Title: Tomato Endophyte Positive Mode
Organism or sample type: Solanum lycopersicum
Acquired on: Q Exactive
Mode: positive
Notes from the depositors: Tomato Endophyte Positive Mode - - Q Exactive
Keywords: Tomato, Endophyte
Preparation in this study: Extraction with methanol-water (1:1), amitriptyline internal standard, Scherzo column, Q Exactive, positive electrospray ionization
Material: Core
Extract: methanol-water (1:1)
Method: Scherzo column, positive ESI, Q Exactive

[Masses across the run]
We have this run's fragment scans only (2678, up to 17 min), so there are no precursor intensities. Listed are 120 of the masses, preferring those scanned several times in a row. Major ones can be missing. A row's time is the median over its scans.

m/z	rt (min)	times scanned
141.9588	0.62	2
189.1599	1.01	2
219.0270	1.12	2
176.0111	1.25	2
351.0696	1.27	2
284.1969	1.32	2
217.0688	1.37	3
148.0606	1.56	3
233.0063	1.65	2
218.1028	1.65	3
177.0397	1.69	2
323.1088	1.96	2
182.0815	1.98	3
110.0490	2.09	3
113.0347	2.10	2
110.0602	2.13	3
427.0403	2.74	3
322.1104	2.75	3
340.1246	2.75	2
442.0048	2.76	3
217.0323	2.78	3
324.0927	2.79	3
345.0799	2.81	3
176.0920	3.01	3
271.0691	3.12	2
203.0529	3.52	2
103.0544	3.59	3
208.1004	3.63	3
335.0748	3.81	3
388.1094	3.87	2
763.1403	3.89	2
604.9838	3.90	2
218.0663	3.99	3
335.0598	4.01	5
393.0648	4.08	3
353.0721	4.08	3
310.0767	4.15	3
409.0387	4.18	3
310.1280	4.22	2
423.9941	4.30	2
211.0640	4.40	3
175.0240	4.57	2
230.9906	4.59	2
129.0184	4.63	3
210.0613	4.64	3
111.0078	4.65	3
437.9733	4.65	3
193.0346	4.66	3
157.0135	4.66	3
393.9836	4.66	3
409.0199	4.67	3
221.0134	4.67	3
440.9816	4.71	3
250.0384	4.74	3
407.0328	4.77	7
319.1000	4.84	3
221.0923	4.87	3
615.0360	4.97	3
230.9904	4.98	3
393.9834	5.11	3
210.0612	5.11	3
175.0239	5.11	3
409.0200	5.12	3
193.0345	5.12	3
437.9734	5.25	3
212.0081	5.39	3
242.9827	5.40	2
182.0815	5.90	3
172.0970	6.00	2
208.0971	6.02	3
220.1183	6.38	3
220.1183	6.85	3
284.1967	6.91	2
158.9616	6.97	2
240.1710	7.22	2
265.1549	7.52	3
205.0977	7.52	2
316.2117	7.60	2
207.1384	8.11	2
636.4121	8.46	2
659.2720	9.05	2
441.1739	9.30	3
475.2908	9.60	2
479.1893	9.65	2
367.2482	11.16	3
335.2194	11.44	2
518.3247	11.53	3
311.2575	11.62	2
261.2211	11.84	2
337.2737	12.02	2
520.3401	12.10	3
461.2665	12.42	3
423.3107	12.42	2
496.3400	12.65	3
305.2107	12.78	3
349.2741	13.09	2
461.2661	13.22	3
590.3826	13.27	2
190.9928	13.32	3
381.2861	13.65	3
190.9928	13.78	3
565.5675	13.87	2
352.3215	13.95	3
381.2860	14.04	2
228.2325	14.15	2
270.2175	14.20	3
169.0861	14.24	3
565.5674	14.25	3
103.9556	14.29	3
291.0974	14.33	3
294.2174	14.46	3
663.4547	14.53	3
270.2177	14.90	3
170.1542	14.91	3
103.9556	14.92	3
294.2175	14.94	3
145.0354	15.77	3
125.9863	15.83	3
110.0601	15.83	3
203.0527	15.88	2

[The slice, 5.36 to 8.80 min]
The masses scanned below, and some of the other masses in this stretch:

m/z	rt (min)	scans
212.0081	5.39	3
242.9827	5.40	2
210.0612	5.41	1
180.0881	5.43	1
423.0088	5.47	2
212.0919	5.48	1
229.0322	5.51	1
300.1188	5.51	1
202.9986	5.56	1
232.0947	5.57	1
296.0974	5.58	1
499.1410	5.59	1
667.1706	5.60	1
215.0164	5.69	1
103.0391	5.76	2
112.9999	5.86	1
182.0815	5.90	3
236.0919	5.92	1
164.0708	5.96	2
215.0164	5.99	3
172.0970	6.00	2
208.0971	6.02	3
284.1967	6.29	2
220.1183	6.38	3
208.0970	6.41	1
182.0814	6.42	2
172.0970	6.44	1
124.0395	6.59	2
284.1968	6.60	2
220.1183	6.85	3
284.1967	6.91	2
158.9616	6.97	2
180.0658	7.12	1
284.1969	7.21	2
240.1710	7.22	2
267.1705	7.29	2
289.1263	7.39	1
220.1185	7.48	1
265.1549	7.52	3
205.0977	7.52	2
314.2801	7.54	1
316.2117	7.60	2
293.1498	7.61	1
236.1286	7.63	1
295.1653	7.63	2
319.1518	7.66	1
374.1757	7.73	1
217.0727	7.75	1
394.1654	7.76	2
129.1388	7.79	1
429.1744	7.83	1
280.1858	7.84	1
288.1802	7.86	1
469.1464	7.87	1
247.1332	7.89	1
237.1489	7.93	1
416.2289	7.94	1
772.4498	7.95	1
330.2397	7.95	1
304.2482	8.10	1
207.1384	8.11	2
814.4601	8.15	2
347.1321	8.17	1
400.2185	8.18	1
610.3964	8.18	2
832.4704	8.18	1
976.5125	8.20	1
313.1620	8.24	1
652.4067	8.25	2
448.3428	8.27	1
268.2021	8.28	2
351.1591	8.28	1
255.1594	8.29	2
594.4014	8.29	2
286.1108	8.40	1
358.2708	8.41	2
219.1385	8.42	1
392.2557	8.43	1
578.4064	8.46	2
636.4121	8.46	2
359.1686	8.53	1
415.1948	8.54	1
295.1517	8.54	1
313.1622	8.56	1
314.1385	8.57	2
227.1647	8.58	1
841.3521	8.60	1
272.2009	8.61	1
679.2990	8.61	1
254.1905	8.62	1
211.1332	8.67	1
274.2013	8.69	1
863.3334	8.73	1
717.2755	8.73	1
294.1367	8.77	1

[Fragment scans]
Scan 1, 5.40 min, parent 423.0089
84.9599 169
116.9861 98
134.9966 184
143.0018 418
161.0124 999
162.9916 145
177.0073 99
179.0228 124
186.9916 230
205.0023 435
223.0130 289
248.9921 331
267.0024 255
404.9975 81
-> Likely metal adduct ion. Estimated probability 0.62.

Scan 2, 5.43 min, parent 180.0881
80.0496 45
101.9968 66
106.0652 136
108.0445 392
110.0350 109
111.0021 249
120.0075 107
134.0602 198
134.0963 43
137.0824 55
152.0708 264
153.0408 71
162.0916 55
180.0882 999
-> Likely formula C7H9N5O ([M+H]+, ion C7H10N5O+).

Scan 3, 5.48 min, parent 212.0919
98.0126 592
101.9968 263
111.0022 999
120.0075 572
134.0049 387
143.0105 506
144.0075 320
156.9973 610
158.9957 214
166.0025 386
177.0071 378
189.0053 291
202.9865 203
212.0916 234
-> Ion formula C10H14NO4+; adduct and structure open. A better scan would help confirm this. Some main peaks are unassigned, so the spectrum may be mixed.

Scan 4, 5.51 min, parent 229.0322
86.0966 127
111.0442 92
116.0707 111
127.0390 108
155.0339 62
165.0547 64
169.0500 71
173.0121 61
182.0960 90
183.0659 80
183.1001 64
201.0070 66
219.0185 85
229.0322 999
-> No confident formula. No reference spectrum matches.

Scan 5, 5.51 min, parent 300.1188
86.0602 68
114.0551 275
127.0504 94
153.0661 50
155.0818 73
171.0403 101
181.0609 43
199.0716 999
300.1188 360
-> Likely formula C12H17N3O6 ([M+H]+, ion C12H18N3O6+). Estimated probability 0.89. Likely class: Carboxylic acids and derivatives.
Peak formulas, by exact mass:
- 86.0602 C4H8NO+
- 114.0551 C5H8NO2+ (C7H10N2O4 lost)
- 127.0504 C5H7N2O2+ (C7H11NO4 lost)
- 153.0661 C7H9N2O2+ (C5H9NO4 lost)
- 155.0818 C7H11N2O2+ (C5H7NO4 lost)
- 171.0403 C6H7N2O4+ (C6H11NO2 lost)
- 181.0609 C8H9N2O3+ (C4H9NO3 lost)
- 199.0716 C8H11N2O4+ (C4H7NO2 lost)
- 300.1188 precursor

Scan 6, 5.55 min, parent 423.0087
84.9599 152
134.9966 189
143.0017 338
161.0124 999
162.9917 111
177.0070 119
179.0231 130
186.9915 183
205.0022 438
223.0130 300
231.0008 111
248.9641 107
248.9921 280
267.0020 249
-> Likely metal adduct ion. Estimated probability 0.54.

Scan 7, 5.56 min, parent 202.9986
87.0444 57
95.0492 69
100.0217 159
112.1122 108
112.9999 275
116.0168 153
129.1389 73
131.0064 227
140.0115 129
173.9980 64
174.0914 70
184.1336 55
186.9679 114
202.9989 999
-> No confident formula. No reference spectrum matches.

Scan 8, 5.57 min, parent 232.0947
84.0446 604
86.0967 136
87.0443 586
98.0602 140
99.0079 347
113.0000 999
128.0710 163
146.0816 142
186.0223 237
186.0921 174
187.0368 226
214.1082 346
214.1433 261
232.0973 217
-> Tentative composition C11H15NNaO3+. Another ion of the same compound would help confirm this. Estimated probability 0.76.
Peak formulas, by exact mass:
- 84.0446 C4H6NO+ (C7H9NaO2 lost)
- 86.0967 C5H12N+ (C6H3NaO3 lost)
- 87.0443 C4H7O2+ (C7H8NNaO lost)
- 98.0602 C5H8NO+ (C6H7NaO2 lost)
- 99.0079 C4H3O3+ (C7H12NNa lost)
- 128.0710 C6H10NO2+ (C5H5NaO lost)
- 146.0816 C6H12NO3+ (C5H3Na lost)
- 187.0368 C9H8NaO3+ (C2H7N lost)
- 232.0973 precursor

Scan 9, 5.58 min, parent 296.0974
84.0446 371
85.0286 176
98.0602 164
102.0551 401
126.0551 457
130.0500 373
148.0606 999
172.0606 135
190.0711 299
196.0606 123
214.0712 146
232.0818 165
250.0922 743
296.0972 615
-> Likely formula C10H17NO9 ([M+H]+, ion C10H18NO9+). Estimated probability 0.74. Likely class: Carboxylic acids and derivatives.
Peak formulas, by exact mass:
- 84.0446 C4H6NO+
- 85.0286 C4H5O2+
- 98.0602 C5H8NO+ (C5H10O8 lost)
- 102.0551 C4H8NO2+ (C6H10O7 lost)
- 126.0551 C6H8NO2+ (C4H10O7 lost)
- 130.0500 C5H8NO3+ (C5H10O6 lost)
- 148.0606 C5H10NO4+ (C5H8O5 lost)
- 172.0606 C7H10NO4+ (C3H8O5 lost)
- 190.0711 C7H12NO5+ (C3H6O4 lost)
- 196.0606 C9H10NO4+
- 214.0712 C9H12NO5+
- 232.0818 C9H14NO6+ (CH2O2 + H2O lost)
- 250.0922 C9H16NO7+ (CH2O2 lost)
- 296.0972 precursor
Ranked candidates for C10H17NO9 [M+H]+:
- O=C(O)CCC(NCC(O)C(O)C(O)C(=O)O)C(=O)O (in silico) (0.17)
- not listed (0.83)

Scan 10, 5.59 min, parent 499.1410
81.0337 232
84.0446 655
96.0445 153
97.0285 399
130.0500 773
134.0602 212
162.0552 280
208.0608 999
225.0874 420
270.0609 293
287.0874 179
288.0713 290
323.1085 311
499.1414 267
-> Likely formula C17H26N2O15 ([M+H]+, ion C17H27N2O15+). Estimated probability 0.80.
Peak formulas, by exact mass:
- 81.0337 C5H5O+
- 84.0446 C4H6NO+
- 96.0445 C5H6NO+
- 97.0285 C5H5O2+
- 130.0500 C5H8NO3+
- 134.0602 C8H8NO+
- 162.0552 C9H8NO2+
- 208.0608 C10H10NO4+
- 225.0874 C10H13N2O4+
- 270.0609 C11H12NO7+
- 287.0874 C11H15N2O7+
- 288.0713 C11H14NO8+
- 323.1085 C11H19N2O9+ (C6H8O6 lost)
- 499.1414 precursor

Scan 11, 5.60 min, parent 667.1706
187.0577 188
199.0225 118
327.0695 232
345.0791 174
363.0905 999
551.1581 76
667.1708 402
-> Tentatively CC1OC(O)C(OC2OC(C(=O)O)C(OC3OC(C)C(O)C(O)C3OC3OC(C(=O)O)=CC(O)C3O)C(O)C2O)C(O)C1O or a related isomer (C24H36O20, [M+Na]+). Estimated probability 0.56. Likely class: Organooxygen compounds.
Peak formulas, by exact mass:
- 187.0577 C6H12NaO5+
- 199.0225 C6H8NaO6+
- 327.0695 C12H16NaO9+
- 345.0791 C12H18NaO10+
- 363.0905 C12H20NaO11+
- 551.1581 C20H32NaO16+ (C4H4O4 lost)
- 667.1708 precursor

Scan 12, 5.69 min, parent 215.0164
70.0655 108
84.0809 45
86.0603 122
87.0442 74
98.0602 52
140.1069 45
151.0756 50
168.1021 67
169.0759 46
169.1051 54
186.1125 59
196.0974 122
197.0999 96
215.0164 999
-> Small ions: 87.0442 C4H7O2+. No confident formula. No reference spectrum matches.

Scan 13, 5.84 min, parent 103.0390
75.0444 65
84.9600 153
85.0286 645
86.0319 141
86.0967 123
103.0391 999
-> Losses from the precursor: H2O to 85.0286, CO to 75.0444. Small ions: 85.0286 C4H5O2+, 75.0444 C3H7O2+. No confident formula. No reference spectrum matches.

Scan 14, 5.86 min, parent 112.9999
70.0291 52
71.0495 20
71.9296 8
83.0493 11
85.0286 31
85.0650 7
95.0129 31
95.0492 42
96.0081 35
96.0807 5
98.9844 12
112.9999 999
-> Tentative composition CH6O4P+.

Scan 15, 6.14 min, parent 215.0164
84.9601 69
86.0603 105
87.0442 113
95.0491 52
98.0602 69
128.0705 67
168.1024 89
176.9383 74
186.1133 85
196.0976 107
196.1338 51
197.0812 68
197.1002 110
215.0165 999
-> Small ions: 87.0442 C4H7O2+. No confident formula. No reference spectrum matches.

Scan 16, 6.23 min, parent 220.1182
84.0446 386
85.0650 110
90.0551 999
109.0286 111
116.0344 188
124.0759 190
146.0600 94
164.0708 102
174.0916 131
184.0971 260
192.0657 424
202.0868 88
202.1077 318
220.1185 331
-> [M+H]+ of C9H17NO5; best candidate, uncertain: pantothenic acid, CC(C)(CO)C(O)C(=O)NCCC(=O)O. Estimated probability 0.59.
Peak formulas, by exact mass:
- 84.0446 C4H6NO+ (C5H12O4 lost)
- 85.0650 C5H9O+ (C4H9NO4 lost)
- 90.0551 C3H8NO2+ (C6H10O3 lost)
- 109.0286 C6H5O2+
- 116.0344 C4H6NO3+ (C5H12O2 lost)
- 124.0759 C7H10NO+
- 184.0971 C9H14NO3+ (2 H2O lost)
- 202.1077 C9H16NO4+ (H2O lost)
- 220.1185 precursor
Ranked candidates for C9H17NO5 [M+H]+:
- pantothenic acid, CC(C)(CO)C(O)C(=O)NCCC(=O)O (0.59)
- CC(C)(CO)C(O)C(=O)OCCC(N)=O (0.08)
- 3-[(3,5-dihydroxy-3-methylpentanoyl)amino]propanoic acid, CC(O)(CCO)CC(=O)NCCC(=O)O (0.04)
- not listed (0.29)

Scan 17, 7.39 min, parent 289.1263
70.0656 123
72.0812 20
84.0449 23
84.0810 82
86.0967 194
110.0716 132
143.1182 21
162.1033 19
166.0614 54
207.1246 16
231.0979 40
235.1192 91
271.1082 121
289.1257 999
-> Small ions: 143.1182 C7H15N2O+, 86.0967 C5H12N+, 84.0810 C5H10N+, 84.0449 C4H6NO+, 72.0812 C4H10N+, 70.0656 C4H8N+. Often a marker: 86.0967 (leucine or isoleucine immonium), 84.0810 (lysine or pipecolate immonium), 70.0656 (proline immonium); isomers are possible. No confident formula. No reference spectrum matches.

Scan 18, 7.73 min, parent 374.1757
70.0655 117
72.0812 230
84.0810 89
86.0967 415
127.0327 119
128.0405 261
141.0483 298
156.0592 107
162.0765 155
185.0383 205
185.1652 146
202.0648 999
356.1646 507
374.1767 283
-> Losses from the precursor: H2O to 356.1646. Small ions: 86.0967 C5H12N+, 84.0810 C5H10N+, 72.0812 C4H10N+, 70.0655 C4H8N+. Often a marker: 86.0967 (leucine or isoleucine immonium); isomers are possible. Tentative formulas, best first: C16H28N3O5S+, score 0.19. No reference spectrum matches.

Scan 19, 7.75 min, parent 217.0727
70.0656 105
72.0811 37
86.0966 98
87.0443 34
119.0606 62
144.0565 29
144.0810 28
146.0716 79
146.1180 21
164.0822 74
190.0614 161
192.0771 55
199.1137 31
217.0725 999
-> Ion formula C10H9N4O2+; adduct and structure open. A better scan would help confirm this.

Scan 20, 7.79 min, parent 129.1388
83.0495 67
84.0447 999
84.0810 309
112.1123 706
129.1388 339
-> Ion formula C7H17N2+; adduct and structure open. Estimated probability 0.98. Likely class: Organonitrogen compounds. A better scan would help confirm this.
Peak formulas, by exact mass:
- 84.0810 C5H10N+ (C2H7N lost)
- 112.1123 C7H14N+ (NH3 lost)
- 129.1388 precursor
Ranked candidates for C7H16N2 [M+H]+:
- 3-pyrrolidin-1-ylpropan-1-amine, NCCCN1CCCC1 (0.34)
- not listed (0.66)

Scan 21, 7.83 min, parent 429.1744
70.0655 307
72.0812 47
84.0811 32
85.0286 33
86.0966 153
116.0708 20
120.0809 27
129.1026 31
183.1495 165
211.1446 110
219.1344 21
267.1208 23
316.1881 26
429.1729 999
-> Small ions: 129.1026 C6H13N2O+, 120.0809 C8H10N+, 116.0708 C5H10NO2+, 86.0966 C5H12N+, 85.0286 C4H5O2+, 84.0811 C5H10N+, 72.0812 C4H10N+, 70.0655 C4H8N+. Often a marker: 86.0966 (leucine or isoleucine immonium), 70.0655 (proline immonium); isomers are possible. Tentative formulas, best first: C14H30N4O9P+, score 0.44. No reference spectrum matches.

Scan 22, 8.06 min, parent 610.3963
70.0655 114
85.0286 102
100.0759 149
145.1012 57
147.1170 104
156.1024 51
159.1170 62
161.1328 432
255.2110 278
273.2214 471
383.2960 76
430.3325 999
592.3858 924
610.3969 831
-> Likely formula C33H55NO9 ([M+H]+, ion C33H56NO9+). Estimated probability 0.86. Likely class: Steroids and steroid derivatives.
Peak formulas, by exact mass:
- 70.0655 C4H8N+
- 85.0286 C4H5O2+
- 100.0759 C5H10NO+
- 145.1012 C11H13+
- 147.1170 C11H15+
- 156.1024 C8H14NO2+
- 159.1170 C12H15+
- 161.1328 C12H17+
- 255.2110 C19H27+
- 273.2214 C19H29O+
- 383.2960 C26H39O2+
- 430.3325 C27H44NO3+ (C6H12O6 lost)
- 592.3858 C33H54NO8+ (H2O lost)
- 610.3969 precursor
Ranked candidates for C33H55NO9 [M+H]+:
- CC1C2C(CC3C4CCC5CC(OC6OC(CO)C(O)C(O)C6O)CCC5(C)C4CCC32C)OC12NCC(CO)CC2O (in silico) (0.05)
- CC1C2C(CC3C4CCC5CC(O)CCC5(C)C4CCC32C)OC12NCC(CO)CC2OC1OC(CO)C(O)C(O)C1O (in silico) (0.05)
- not listed (0.90)

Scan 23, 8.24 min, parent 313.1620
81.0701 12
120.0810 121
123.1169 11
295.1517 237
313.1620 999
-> Losses from the precursor: H2O to 295.1517. Small ions: 120.0810 C8H10N+, 81.0701 C6H9+. Often a marker: 120.0810 (phenylalanine immonium); isomers are possible. No confident formula. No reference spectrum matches.

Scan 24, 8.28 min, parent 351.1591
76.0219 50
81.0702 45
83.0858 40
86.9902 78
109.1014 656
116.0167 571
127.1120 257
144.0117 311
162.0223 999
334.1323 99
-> Tentative composition C14H27N2O6S+. Estimated probability 0.70. Likely class: Carboxylic acids and derivatives.
Peak formulas, by exact mass:
- 76.0219 C2H6NS+
- 81.0702 C6H9+
- 83.0858 C6H11+
- 86.9902 C3H3OS+
- 109.1014 C8H13+
- 116.0167 C4H6NOS+
- 127.1120 C8H15O+
- 144.0117 C5H6NO2S+
- 162.0223 C5H8NO3S+ (C9H19NO3 lost)
- 334.1323 C14H24NO6S+ (NH3 lost)
Ranked candidates for C14H26N2O6S [M+H]+:
- CCCCCC(O)C(CC(=O)O)SCC(N)C(=O)NCC(=O)O (in silico) (0.12)
- not listed (0.88)

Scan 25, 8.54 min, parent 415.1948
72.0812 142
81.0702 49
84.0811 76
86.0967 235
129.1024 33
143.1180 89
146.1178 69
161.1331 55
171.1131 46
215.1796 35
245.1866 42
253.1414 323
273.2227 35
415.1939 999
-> Losses from the precursor: C6H10O5 to 253.1414. Small ions: 161.1331 C12H17+, 146.1178 C7H16NO2+, 129.1024 C6H13N2O+, 86.0967 C5H12N+, 84.0811 C5H10N+, 81.0702 C6H9+, 72.0812 C4H10N+. Often a marker: 86.0967 (leucine or isoleucine immonium), 84.0811 (lysine or pipecolate immonium); isomers are possible. Tentative formulas, best first: C16H27N6O7+, score 0.10. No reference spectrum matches.

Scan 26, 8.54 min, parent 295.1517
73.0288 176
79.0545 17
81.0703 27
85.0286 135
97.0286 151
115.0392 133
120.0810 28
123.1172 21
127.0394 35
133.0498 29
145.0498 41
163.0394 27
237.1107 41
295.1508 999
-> Small ions: 127.0394 C6H7O3+, 123.1172 C9H15+, 120.0810 C8H10N+, 115.0392 C5H7O3+, 97.0286 C5H5O2+, 85.0286 C4H5O2+, 81.0703 C6H9+, 79.0545 C6H7+, 73.0288 C3H5O2+. Often a marker: 120.0810 (phenylalanine immonium); isomers are possible. No confident formula. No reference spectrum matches.

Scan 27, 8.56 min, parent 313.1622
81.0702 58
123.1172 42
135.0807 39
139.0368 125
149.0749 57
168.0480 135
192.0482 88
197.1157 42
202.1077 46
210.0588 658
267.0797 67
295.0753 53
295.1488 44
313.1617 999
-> Tentative composition C14H26NaO6+. This spectrum alone may not be enough to confirm it.

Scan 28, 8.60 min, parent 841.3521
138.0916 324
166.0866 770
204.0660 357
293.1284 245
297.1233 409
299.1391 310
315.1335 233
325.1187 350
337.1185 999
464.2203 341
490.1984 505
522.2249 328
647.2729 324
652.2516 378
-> Tentatively COC(=O)C1C(=O)c2c([nH]c(Cc3[nH]c(C=O)c(C)c3CCOC3OC(CO)C(O)C(O)C3O)c2C)C1c1[nH]c(CC2NC(=O)C(C(O)CO)=C2C)c(C)c1CCC(=O)O or a related isomer (C41H52N4O15, [M+H]+). Estimated probability 0.56. Likely class: Tetrapyrroles and derivatives.
Peak formulas, by exact mass:
- 138.0916 C8H12NO+
- 166.0866 C9H12NO2+
- 204.0660 C11H10NO3+
- 293.1284 C18H17N2O2+
- 297.1233 C17H17N2O3+
- 299.1391 C17H19N2O3+
- 315.1335 C17H19N2O4+
- 325.1187 C18H17N2O4+
- 337.1185 C19H17N2O4+
- 490.1984 C27H28N3O6+
- 522.2249 C28H32N3O7+

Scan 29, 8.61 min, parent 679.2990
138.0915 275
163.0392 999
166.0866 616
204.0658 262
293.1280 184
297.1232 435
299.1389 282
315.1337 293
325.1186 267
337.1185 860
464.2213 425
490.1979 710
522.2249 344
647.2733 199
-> [M+H]+ of C35H42N4O10; best candidate, uncertain: Hv-NCC-1, COC(=O)C1C(=O)c2c([nH]c(Cc3[nH]c(C=O)c(C)c3CCO)c2C)C1c1[nH]c(CC2NC(=O)C(C(O)CO)=C2C)c(C)c1CCC(=O)O. Estimated probability 0.58. Likely class: Tetrapyrroles and derivatives.
Peak formulas, by exact mass:
- 138.0915 C8H12NO+
- 163.0392 C9H7O3+
- 166.0866 C9H12NO2+
- 204.0658 C11H10NO3+
- 293.1280 C18H17N2O2+
- 297.1232 C17H17N2O3+
- 299.1389 C17H19N2O3+
- 315.1337 C17H19N2O4+
- 325.1186 C18H17N2O4+
- 337.1185 C19H17N2O4+
- 490.1979 C27H28N3O6+ (C8H15NO4 lost)
- 522.2249 C28H32N3O7+ (C7H11NO3 lost)
- 647.2733 C34H39N4O9+ (CH4O lost)
Ranked candidates for C35H42N4O10 [M+H]+:
- Hv-NCC-1, COC(=O)C1C(=O)c2c([nH]c(Cc3[nH]c(C=O)c(C)c3CCO)c2C)C1c1[nH]c(CC2NC(=O)C(C(O)CO)=C2C)c(C)c1CCC(=O)O (0.58)
- not listed (0.42)

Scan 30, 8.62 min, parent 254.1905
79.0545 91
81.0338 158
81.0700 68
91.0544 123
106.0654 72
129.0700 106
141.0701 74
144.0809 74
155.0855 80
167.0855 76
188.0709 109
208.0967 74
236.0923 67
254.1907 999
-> Ion formula C18H24N+; adduct and structure open. Estimated probability 0.95.
Peak formulas, by exact mass:
- 79.0545 C6H7+ (C12H17N lost)
- 81.0700 C6H9+ (C12H15N lost)
- 91.0544 C7H7+ (C11H17N lost)
- 106.0654 C7H8N+ (C11H16 lost)
- 129.0700 C10H9+ (C8H15N lost)
- 141.0701 C11H9+ (C7H15N lost)
- 144.0809 C10H10N+ (C8H14 lost)
- 155.0855 C12H11+ (C6H13N lost)
- 167.0855 C13H11+ (C5H13N lost)
- 254.1907 precursor

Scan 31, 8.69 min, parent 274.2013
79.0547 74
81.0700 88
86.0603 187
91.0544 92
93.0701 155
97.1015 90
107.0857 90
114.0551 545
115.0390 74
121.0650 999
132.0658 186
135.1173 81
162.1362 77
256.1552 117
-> Tentative composition C14H28NO4+. Estimated probability 0.53.
Peak formulas, by exact mass:
- 79.0547 C6H7+
- 81.0700 C6H9+ (C8H19NO4 lost)
- 86.0603 C4H8NO+ (C10H20O3 lost)
- 91.0544 C7H7+
- 93.0701 C7H9+
- 97.1015 C7H13+ (C7H15NO4 lost)
- 107.0857 C8H11+
- 114.0551 C5H8NO2+ (C9H20O2 lost)
- 115.0390 C5H7O3+ (C9H21NO lost)
- 121.0650 C8H9O+
- 132.0658 C5H10NO3+ (C9H18O lost)
- 135.1173 C10H15+

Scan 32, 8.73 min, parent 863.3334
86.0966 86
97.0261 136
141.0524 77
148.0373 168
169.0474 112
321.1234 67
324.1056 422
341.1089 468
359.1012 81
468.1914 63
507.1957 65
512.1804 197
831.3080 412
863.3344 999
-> Likely formula C41H52N4O15 ([M+Na]+, ion C41H52N4NaO15+). Estimated probability 0.79. Likely class: Tetrapyrroles and derivatives. Another ion of the same compound would help confirm this.
Peak formulas, by exact mass:
- 86.0966 C5H12N+
- 97.0261 C3H6NaO2+
- 141.0524 C5H10NaO3+
- 148.0373 C6H7NNaO2+
- 169.0474 C6H10NaO4+
- 321.1234 C19H17N2O3+
- 831.3080 C40H48N4NaO14+ (CH4O lost)
- 863.3344 precursor

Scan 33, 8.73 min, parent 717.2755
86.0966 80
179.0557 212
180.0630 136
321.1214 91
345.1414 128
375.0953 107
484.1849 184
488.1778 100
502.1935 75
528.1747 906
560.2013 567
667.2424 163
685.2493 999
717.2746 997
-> Likely formula C35H42N4O11 ([M+Na]+, ion C35H42N4NaO11+). Estimated probability 0.85. Likely class: Tetrapyrroles and derivatives. Another ion of the same compound would help confirm this.
Peak formulas, by exact mass:
- 86.0966 C5H12N+
- 180.0630 C7H11NNaO3+
- 685.2493 C34H38N4NaO10+ (CH4O lost)
- 717.2746 precursor

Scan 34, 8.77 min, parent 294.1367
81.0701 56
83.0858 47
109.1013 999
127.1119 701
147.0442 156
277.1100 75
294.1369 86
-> Tentative formulas, best first: C12H24NO5S+, score 0.78; C15H21ClN3O+, score 0.21. If right, neutral C12H23NO5S, [M+H]+. If C12H24NO5S+: peaks explained: 277.1100 C12H21O5S+, 147.0442 C9H7O2+, 127.1119 C8H15O+, 109.1013 C8H13+, 83.0858 C6H11+, 81.0701 C6H9+. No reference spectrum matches.

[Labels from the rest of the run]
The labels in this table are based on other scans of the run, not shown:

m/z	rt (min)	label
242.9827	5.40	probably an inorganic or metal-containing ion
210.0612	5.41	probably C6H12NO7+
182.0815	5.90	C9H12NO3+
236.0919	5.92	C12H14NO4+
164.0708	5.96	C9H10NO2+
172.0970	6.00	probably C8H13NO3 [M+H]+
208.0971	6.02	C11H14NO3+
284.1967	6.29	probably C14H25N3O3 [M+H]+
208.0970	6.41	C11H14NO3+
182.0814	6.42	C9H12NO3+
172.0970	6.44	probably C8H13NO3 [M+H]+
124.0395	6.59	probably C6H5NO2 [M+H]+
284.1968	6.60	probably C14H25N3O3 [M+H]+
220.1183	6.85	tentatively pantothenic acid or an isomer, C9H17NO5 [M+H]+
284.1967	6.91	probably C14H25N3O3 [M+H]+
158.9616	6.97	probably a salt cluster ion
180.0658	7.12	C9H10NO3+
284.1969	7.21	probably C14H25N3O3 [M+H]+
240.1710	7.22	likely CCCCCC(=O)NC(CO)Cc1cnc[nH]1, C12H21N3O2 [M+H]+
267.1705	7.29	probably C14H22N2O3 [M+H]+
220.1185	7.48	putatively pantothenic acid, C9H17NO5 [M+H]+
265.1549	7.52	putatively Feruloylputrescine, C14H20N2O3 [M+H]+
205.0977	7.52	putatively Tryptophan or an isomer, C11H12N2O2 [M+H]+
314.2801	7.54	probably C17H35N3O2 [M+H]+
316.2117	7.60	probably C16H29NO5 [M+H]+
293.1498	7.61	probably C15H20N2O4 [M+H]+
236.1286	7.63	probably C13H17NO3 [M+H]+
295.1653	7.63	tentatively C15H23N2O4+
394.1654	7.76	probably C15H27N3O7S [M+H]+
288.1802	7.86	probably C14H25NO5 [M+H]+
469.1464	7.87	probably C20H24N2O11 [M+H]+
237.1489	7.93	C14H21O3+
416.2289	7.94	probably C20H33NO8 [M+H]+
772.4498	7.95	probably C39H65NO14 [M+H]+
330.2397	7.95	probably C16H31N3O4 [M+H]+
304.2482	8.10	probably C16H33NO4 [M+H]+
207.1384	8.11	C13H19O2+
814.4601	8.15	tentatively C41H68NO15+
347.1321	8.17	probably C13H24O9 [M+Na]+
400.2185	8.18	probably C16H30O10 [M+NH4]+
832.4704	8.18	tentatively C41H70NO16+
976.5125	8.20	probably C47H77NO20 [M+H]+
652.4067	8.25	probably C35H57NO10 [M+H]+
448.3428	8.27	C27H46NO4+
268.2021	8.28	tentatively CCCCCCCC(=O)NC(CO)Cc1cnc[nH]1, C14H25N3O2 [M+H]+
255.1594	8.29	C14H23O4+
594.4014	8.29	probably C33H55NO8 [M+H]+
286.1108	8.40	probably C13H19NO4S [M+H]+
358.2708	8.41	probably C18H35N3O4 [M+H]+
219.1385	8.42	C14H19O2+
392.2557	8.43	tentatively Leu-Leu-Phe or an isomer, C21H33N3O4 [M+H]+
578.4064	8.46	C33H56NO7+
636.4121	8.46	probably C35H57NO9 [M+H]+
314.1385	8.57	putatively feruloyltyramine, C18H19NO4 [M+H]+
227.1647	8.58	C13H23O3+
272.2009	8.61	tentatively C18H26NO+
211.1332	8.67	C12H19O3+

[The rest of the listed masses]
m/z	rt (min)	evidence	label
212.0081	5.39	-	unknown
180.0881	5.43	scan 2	probably C7H9N5O [M+H]+
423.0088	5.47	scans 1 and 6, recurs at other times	probably a metal adduct ion (perhaps background, or a peak's tail)
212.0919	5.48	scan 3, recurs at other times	probably C10H14NO4+ (the spectrum may be mixed) (perhaps background, or a peak's tail)
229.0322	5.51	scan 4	unknown
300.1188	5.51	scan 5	probably C12H17N3O6 [M+H]+
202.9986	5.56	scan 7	unknown
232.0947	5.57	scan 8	tentatively C11H15NNaO3+
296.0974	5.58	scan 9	probably C10H17NO9 [M+H]+
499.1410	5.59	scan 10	probably C17H26N2O15 [M+H]+
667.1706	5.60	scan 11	tentatively CC1OC(O)C(OC2OC(C(=O)O)C(OC3OC(C)C(O)C(O)C3OC3OC(C(=O)O)=CC(O)C3O)C(O)C2O)C(O)C1O or an isomer, C24H36O20 [M+Na]+
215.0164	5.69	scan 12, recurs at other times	unknown (perhaps background, or a peak's tail)
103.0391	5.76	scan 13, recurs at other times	unknown (perhaps background, or a peak's tail)
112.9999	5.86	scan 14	tentatively CH6O4P+
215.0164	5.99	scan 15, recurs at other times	unknown (perhaps background, or a peak's tail)
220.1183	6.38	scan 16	tentatively pantothenic acid, C9H17NO5 [M+H]+
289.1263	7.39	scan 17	unknown
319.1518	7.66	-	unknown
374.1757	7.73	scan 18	unknown
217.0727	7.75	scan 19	probably C10H9N4O2+
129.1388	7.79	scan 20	probably C7H17N2+
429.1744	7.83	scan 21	unknown
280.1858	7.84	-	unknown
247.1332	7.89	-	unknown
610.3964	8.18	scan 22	probably C33H55NO9 [M+H]+
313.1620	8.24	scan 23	unknown
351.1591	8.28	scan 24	tentatively C14H27N2O6S+
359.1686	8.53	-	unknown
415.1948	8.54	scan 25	unknown
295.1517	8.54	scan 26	unknown
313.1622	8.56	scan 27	tentatively C14H26NaO6+
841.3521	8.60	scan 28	tentatively COC(=O)C1C(=O)c2c([nH]c(Cc3[nH]c(C=O)c(C)c3CCOC3OC(CO)C(O)C(O)C3O)c2C)C1c1[nH]c(CC2NC(=O)C(C(O)CO)=C2C)c(C)c1CCC(=O)O or an isomer, C41H52N4O15 [M+H]+
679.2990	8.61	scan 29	tentatively Hv-NCC-1, C35H42N4O10 [M+H]+
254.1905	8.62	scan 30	C18H24N+
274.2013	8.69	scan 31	tentatively C14H28NO4+
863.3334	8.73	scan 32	probably C41H52N4O15 [M+Na]+
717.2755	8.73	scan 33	probably C35H42N4O11 [M+Na]+
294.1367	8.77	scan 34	unknown